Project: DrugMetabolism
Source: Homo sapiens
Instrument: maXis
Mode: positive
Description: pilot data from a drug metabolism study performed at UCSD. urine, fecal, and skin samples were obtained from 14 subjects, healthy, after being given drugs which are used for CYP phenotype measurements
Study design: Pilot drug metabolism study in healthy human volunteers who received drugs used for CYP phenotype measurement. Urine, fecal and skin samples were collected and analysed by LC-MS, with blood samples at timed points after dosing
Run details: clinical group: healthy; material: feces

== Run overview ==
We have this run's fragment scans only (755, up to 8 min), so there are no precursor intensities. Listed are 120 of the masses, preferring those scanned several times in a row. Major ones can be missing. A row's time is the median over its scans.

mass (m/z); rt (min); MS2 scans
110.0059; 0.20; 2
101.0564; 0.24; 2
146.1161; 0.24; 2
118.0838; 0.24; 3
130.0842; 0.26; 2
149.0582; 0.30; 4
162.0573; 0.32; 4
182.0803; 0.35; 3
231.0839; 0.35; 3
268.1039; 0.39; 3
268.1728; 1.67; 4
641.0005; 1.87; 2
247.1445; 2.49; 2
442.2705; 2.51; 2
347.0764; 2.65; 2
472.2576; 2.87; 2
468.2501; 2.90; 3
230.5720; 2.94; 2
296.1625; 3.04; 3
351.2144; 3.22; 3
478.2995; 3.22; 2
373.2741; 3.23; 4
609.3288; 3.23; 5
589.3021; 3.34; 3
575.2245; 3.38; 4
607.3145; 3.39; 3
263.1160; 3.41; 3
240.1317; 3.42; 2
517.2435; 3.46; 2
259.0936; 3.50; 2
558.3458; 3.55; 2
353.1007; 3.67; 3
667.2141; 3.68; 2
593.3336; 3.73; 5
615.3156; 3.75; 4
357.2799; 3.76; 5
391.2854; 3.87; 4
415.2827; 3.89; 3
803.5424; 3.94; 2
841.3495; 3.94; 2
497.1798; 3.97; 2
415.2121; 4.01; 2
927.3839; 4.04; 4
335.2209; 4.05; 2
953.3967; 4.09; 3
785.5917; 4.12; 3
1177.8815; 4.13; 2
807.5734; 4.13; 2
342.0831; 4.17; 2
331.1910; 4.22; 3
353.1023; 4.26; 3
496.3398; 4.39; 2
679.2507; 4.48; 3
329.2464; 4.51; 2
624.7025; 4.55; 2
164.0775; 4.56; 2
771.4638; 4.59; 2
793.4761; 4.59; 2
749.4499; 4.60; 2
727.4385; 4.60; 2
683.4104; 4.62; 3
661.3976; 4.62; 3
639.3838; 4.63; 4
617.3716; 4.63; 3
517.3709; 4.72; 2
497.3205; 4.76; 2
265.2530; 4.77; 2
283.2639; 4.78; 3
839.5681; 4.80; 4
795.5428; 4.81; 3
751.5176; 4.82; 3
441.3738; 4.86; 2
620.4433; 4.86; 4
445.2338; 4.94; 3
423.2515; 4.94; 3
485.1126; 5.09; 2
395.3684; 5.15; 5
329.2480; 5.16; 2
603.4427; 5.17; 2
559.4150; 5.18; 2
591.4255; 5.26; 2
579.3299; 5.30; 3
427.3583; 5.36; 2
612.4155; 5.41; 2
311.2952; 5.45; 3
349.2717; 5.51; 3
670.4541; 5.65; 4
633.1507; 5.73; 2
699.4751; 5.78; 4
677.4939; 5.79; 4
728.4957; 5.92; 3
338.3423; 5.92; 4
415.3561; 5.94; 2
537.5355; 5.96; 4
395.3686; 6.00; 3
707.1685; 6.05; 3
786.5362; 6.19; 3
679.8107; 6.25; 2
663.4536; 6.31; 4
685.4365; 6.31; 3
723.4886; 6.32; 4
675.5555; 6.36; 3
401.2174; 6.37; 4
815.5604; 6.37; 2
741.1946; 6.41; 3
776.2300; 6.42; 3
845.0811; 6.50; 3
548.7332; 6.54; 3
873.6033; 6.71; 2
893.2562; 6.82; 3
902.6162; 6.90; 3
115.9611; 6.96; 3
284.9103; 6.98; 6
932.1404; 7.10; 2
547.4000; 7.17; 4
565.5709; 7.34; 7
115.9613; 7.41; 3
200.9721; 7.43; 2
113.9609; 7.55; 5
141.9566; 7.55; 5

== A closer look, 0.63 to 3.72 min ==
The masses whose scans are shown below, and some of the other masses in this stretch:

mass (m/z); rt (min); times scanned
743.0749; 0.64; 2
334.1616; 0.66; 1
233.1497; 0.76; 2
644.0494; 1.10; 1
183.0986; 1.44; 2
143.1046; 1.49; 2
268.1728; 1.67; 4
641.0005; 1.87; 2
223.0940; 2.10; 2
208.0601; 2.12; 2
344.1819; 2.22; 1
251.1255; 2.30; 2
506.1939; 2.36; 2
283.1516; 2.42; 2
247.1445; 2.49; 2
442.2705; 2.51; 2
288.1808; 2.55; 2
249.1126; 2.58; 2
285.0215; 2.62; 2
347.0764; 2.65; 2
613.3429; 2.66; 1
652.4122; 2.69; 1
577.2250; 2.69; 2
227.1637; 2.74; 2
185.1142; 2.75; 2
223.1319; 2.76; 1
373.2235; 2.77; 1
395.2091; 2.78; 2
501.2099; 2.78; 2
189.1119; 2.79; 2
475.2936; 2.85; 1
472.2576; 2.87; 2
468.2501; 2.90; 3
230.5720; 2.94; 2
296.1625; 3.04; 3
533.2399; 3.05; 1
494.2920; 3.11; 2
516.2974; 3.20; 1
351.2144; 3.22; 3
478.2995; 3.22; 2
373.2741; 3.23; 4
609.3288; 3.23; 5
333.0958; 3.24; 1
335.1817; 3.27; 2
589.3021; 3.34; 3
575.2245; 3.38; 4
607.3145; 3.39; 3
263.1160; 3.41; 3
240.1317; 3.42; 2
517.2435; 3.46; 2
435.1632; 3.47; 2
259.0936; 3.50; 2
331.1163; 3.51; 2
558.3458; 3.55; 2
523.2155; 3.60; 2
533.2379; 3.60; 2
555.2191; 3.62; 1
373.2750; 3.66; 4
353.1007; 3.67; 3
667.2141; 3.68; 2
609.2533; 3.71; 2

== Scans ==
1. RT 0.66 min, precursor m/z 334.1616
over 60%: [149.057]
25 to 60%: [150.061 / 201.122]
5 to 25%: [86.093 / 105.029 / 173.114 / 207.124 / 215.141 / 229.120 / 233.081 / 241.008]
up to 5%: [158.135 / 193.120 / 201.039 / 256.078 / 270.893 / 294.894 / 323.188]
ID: Best ion formula, uncertain: C13H24N3O7+. This spectrum alone may not be enough to confirm it.
Peak assignments: 105.029 C2H5N2O3+; 193.120 C12H17O2+; 201.039 C8H9O6+; 201.122 C9H17N2O3+; 256.078 C11H14NO6+
Possible structures for C13H23N3O7 [M+H]+ (probability): Asp-Val-Thr, CC(C)C(NC(=O)C(N)CC(=O)O)C(=O)NC(C(=O)O)C(C)O: 0.26; something else: 0.74

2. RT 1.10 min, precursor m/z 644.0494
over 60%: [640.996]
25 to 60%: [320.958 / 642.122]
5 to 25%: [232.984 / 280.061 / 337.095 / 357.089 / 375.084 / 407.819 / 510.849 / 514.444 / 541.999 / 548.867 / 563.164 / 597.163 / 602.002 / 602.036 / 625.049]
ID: Neutral losses: C2H2O to 602.036, C3H6 to 602.002. No confident formula. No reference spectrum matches.

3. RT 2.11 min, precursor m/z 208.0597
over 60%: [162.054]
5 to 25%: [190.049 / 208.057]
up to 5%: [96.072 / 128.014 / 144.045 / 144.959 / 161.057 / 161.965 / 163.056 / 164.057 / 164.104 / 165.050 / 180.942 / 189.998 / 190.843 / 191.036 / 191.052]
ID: C10H10NO4+; most likely C10H9NO4 as [M+H]+. No structure assigned.
Peak assignments: 162.054 C9H8NO2+; 190.049 C10H8NO3+
Possible structures for C10H9NO4 [M+H]+ (probability): 2-(6-hydroxy-2-oxo-1,3-dihydroindol-3-yl)acetic acid, O=C(O)CC1C(=O)Nc2cc(O)ccc21: 0.08; 2-(7-hydroxy-2-oxo-1,3-dihydroindol-3-yl)acetic acid, O=C(O)CC1C(=O)Nc2c(O)cccc21: 0.07; 2-(5-hydroxy-2-oxo-1,3-dihydroindol-3-yl)acetic acid, O=C(O)CC1C(=O)Nc2ccc(O)cc21 (in silico): 0.05; something else: 0.80

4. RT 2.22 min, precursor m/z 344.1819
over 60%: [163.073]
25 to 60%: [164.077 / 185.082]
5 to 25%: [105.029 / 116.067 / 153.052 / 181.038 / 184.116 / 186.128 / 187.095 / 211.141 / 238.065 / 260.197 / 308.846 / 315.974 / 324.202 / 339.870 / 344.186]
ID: Candidate ion formulas, none certain: C15H26N3O6+ 0.09. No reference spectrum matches.

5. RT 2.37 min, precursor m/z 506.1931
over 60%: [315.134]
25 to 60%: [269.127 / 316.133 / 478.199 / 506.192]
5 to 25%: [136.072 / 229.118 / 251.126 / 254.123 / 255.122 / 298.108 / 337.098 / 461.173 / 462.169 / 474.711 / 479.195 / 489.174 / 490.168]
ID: Neutral losses: CO to 478.199, CH3NO to 461.173. No confident formula. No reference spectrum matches.

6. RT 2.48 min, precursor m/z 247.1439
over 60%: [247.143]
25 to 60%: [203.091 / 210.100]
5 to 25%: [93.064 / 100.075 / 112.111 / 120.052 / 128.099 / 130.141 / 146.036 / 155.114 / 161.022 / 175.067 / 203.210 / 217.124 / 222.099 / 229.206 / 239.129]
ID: Low-mass fragments fit 112.111 C7H14N+. No confident formula. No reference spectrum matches.

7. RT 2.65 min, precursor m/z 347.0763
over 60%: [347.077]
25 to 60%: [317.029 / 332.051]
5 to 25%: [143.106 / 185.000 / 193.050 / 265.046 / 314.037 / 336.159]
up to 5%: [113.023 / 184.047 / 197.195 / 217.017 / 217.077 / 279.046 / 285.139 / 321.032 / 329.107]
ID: C17H15O8+; most likely C17H14O8 as [M+H]+. No structure assigned.
Peak assignments: 113.023 C5H5O3+; 193.050 C10H9O4+; 265.046 C16H9O4+; 279.046 C13H11O7+; 317.029 C15H9O8+; 347.077 precursor
Possible structures for C17H14O8 [M+H]+ (probability): COc1c(O)c(OC)c2oc(-c3ccc(O)c(O)c3)cc(=O)c2c1O: 0.22; Leucanthogenin, COc1c(OC)c(O)c2c(=O)cc(-c3ccc(O)c(O)c3)oc2c1O: 0.05; something else: 0.73

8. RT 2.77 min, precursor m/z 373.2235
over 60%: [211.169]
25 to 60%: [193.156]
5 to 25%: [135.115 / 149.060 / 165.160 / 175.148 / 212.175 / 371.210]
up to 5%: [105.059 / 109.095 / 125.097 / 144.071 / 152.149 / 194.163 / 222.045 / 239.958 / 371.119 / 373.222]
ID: C19H33O7+; most likely C19H32O7 as [M+H]+. No structure assigned. Class: Fatty Acyls.
Peak assignments: 135.115 C10H15+; 149.060 C9H9O2+; 175.148 C13H19+; 211.169 C13H23O2+; 373.222 precursor

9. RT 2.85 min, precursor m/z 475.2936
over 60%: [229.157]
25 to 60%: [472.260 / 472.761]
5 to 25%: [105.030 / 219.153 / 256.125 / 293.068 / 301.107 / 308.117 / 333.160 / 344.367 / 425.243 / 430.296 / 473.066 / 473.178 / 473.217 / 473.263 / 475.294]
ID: C25H39N4O5+; most likely C25H38N4O5 as [M+H]+. No structure assigned. A better scan would help confirm this.
Peak assignments: 105.030 C2H5N2O3+; 229.157 C16H21O+; 256.125 C11H18N3O4+; 301.107 C17H17O5+; 475.294 precursor
Possible structures for C25H38N4O5 [M+H]+ (probability): CCC(C)C(NC(=O)C1CCCN1C(=O)C(Cc1ccccc1)NC(=O)C(N)C(C)C)C(=O)O (in silico): 0.10; CC(C)CC(NC(=O)C1CCCN1C(=O)C(Cc1ccccc1)NC(=O)C(N)C(C)C)C(=O)O (in silico): 0.04; something else: 0.86

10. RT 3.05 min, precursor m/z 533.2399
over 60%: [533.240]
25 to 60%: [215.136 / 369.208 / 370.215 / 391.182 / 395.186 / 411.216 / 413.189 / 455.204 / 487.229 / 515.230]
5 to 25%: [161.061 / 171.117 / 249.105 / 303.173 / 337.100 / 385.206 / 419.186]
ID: Formula only (level 4): C32H31F3N2O2, [M+H]+.
Peak assignments: 161.061 C10H9O2+; 413.189 C28H26FO2+; 515.230 C32H30F3N2O+; 533.240 precursor

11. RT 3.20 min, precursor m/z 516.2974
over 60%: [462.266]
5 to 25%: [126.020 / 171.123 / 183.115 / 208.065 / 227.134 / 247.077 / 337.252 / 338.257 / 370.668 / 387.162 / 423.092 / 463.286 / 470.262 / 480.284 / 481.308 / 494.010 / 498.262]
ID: Composition C26H46NO7S+; not identified further. Class: Steroids and steroid derivatives.
Peak assignments: 126.020 C5H4NO3+; 183.115 C14H15+; 247.077 C14H15O2S+; 462.266 C26H40NO4S+
Possible structures for C26H45NO7S [M+H]+ (probability): CC(CCC(=O)NCCS(=O)(=O)O)C1CCC2C3CC(O)C4CC(O)CCC4(C)C3CC(O)C12C: 0.05; taurohyocholic acid, CC(CCC(=O)NCCS(=O)(=O)O)C1CCC2C3C(O)C(O)C4CC(O)CCC4(C)C3CCC12C: 0.04; CC(CCC(=O)NCCS(=O)(=O)O)C1CCC2C3(O)CCC4CC(O)CCC4(C)C3CC(O)C12C: 0.03; something else: 0.88

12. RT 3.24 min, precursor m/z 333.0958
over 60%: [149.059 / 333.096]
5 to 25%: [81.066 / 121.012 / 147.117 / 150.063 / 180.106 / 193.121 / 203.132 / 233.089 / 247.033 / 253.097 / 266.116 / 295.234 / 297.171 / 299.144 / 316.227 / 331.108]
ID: C17H17O7+; most likely C17H16O7 as [M+H]+. No structure assigned. A better scan would help confirm this.
Peak assignments: 121.012 C3H5O5+; 149.059 C9H9O2+; 333.096 precursor

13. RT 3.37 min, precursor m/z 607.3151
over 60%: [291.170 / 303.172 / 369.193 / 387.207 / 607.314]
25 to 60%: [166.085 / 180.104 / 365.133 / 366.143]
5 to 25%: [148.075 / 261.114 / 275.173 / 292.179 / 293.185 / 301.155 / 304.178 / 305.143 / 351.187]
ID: Best ion formula, uncertain: C33H43N4O7+. A better scan would help confirm this.
Peak assignments: 148.075 C9H10NO+; 166.085 C9H12NO2+; 261.114 C16H13N4+; 275.173 C16H23N2O2+; 292.179 C19H22N3+; 293.185 C16H25N2O3+; 304.178 C20H22N3+; 305.143 C11H21N4O6+; 366.143 C20H20N3O4+; 607.314 precursor

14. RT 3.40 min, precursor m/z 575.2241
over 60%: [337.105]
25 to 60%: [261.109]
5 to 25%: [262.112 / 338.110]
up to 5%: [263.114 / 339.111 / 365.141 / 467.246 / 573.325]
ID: Best ion formula, uncertain: C31H36NaO9+.

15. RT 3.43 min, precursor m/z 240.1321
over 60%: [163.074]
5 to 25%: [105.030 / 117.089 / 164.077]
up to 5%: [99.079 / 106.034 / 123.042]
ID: Candidate ion formulas, none certain: C11H18N3O3+ 0.15. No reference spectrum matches.

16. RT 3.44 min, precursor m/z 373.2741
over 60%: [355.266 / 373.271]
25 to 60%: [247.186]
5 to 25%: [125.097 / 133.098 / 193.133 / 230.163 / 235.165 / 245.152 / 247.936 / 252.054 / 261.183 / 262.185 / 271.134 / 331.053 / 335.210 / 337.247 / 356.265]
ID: Composition C24H37O3+; not identified further. A better scan would help confirm this.

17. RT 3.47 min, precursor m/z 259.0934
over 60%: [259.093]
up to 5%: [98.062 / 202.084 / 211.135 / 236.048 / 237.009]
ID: Best ion formula, uncertain: C13H16NaO4+. A better scan would help confirm this.

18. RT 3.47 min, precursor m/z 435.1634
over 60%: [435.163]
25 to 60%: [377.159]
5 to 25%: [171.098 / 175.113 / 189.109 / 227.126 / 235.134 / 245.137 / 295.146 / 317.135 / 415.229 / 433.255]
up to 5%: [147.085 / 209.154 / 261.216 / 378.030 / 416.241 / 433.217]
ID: Best ion formula, uncertain: C20H28NaO9+. A better scan would help confirm this.
Peak assignments: 171.098 C7H16NaO3+; 175.113 C12H15O+; 209.154 C13H21O2+; 235.134 C14H19O3+; 435.163 precursor

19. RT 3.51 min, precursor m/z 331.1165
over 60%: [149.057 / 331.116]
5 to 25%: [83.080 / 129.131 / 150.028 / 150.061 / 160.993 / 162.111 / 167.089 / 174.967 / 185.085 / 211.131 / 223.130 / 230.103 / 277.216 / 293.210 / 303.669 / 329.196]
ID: Composition C18H19O6+; not identified further. A better scan would help confirm this. Much of the strong signal is not assigned to this ion.

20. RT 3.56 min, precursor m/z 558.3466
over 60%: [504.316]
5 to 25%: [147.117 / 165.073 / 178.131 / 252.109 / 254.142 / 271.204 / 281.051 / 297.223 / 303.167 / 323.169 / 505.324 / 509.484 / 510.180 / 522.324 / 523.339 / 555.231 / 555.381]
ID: Best ion formula, uncertain: C29H52NO7S+. Class: Steroids and steroid derivatives.
Peak assignments: 147.117 C11H15+; 252.109 C9H18NO7+; 254.142 C10H24NO4S+; 271.204 C19H27O+; 323.169 C18H27O3S+; 504.316 C29H46NO4S+; 522.324 C29H48NO5S+
Possible structures for C29H51NO7S [M+H]+ (probability): CC(CCCC(C)C1CCC2C3C(O)CC4CC(O)CCC4(C)C3CC(O)C12C)C(=O)NCCS(=O)(=O)O: 0.16; CC(C)C(CS(=O)(=O)O)NC(=O)CCC(C)C1CCC2C3C(O)CC4CC(O)CCC4(C)C3CC(O)C12C: 0.05; something else: 0.79

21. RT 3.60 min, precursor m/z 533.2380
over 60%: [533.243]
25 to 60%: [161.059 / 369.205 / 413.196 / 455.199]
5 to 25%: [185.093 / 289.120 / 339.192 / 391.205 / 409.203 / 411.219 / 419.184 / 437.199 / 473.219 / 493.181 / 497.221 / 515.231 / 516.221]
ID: Neutral losses: C2H4O2 to 473.219. Candidate ion formulas, none certain: C32H34N2NaO4+ 0.35. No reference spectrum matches.

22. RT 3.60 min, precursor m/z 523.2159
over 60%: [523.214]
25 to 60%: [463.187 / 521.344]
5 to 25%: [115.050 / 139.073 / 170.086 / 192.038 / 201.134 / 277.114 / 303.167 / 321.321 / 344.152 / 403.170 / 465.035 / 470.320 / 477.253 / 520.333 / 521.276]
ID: Best ion formula, uncertain: C24H36NaO11+. A better scan would help confirm this.

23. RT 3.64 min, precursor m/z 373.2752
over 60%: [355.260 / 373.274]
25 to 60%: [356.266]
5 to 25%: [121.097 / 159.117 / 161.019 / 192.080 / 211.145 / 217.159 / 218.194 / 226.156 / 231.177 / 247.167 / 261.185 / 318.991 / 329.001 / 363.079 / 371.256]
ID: Best ion formula, uncertain: C24H37O3+.
Peak assignments: 159.117 C12H15+; 217.159 C15H21O+; 247.167 C16H23O2+; 261.185 C17H25O2+; 355.260 C24H35O2+; 373.274 precursor

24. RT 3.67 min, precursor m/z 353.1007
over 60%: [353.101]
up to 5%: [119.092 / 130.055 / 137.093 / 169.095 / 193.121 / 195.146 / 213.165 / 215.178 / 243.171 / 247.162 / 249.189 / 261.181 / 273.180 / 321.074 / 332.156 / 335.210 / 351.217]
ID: Composition C18H18NaO6+; not identified further. Another ion of the same compound would help confirm this.

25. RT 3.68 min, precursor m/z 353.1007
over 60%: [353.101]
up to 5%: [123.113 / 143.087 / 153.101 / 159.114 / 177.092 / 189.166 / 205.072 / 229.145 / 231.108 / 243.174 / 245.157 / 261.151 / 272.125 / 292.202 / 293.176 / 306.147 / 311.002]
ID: Composition C18H18NaO6+; not identified further. Another ion of the same compound would help confirm this.

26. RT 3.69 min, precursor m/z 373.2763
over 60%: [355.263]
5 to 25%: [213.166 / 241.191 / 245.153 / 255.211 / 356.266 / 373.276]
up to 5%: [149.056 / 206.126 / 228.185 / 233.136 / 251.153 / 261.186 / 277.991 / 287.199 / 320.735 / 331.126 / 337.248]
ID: Best ion formula, uncertain: C24H37O3+. Class: Steroids and steroid derivatives.
Peak assignments: 241.191 C18H25+; 245.153 C16H21O2+; 255.211 C19H27+; 261.186 C17H25O2+; 287.199 C19H27O2+; 337.248 C24H33O+; 355.263 C24H35O2+; 373.276 precursor

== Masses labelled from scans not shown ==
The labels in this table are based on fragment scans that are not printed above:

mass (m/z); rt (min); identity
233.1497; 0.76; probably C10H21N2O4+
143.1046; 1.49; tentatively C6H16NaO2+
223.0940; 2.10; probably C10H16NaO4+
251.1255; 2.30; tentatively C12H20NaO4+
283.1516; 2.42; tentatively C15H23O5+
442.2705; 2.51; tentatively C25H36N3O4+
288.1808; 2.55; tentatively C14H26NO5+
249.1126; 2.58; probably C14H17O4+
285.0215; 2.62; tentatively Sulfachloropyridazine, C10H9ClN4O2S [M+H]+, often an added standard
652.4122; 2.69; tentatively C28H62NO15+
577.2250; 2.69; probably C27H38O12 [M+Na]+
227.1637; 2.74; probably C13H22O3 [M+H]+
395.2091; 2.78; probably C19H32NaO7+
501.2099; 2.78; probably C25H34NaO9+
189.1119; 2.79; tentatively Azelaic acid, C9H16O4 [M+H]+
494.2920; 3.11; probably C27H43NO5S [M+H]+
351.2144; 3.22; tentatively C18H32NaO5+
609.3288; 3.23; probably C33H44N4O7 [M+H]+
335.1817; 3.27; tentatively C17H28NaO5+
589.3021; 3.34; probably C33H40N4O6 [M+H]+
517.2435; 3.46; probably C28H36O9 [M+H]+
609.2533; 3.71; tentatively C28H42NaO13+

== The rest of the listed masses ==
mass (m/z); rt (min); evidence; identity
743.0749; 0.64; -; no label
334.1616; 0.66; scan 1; tentatively C13H24N3O7+
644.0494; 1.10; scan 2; no label
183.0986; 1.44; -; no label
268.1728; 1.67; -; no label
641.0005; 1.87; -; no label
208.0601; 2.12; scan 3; probably C10H9NO4 [M+H]+
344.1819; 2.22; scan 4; no label
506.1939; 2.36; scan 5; no label
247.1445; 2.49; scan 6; no label
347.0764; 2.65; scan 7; probably C17H14O8 [M+H]+
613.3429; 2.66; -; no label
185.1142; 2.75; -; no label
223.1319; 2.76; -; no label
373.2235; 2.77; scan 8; probably C19H32O7 [M+H]+
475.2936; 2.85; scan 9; probably C25H38N4O5 [M+H]+
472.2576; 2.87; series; probably an ethoxylated polymer, in a series 44.026 Da apart in neutral mass
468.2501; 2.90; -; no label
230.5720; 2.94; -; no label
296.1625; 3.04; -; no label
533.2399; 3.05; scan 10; probably C32H31F3N2O2 [M+H]+
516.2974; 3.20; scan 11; C26H46NO7S+
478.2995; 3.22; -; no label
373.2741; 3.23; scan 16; probably C24H37O3+
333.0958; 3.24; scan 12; probably C17H16O7 [M+H]+
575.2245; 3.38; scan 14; tentatively C31H36NaO9+
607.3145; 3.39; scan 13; tentatively C33H43N4O7+
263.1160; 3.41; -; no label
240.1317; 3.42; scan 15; no label
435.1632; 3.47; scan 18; tentatively C20H28NaO9+
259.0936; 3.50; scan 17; tentatively C13H16NaO4+
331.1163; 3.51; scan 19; probably C18H19O6+ (the spectrum may be mixed)
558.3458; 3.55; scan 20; tentatively C29H52NO7S+
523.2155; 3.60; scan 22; tentatively C24H36NaO11+
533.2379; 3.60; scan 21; no label
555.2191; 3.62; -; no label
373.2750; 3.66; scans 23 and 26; tentatively C24H37O3+
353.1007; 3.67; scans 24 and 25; probably C18H18NaO6+
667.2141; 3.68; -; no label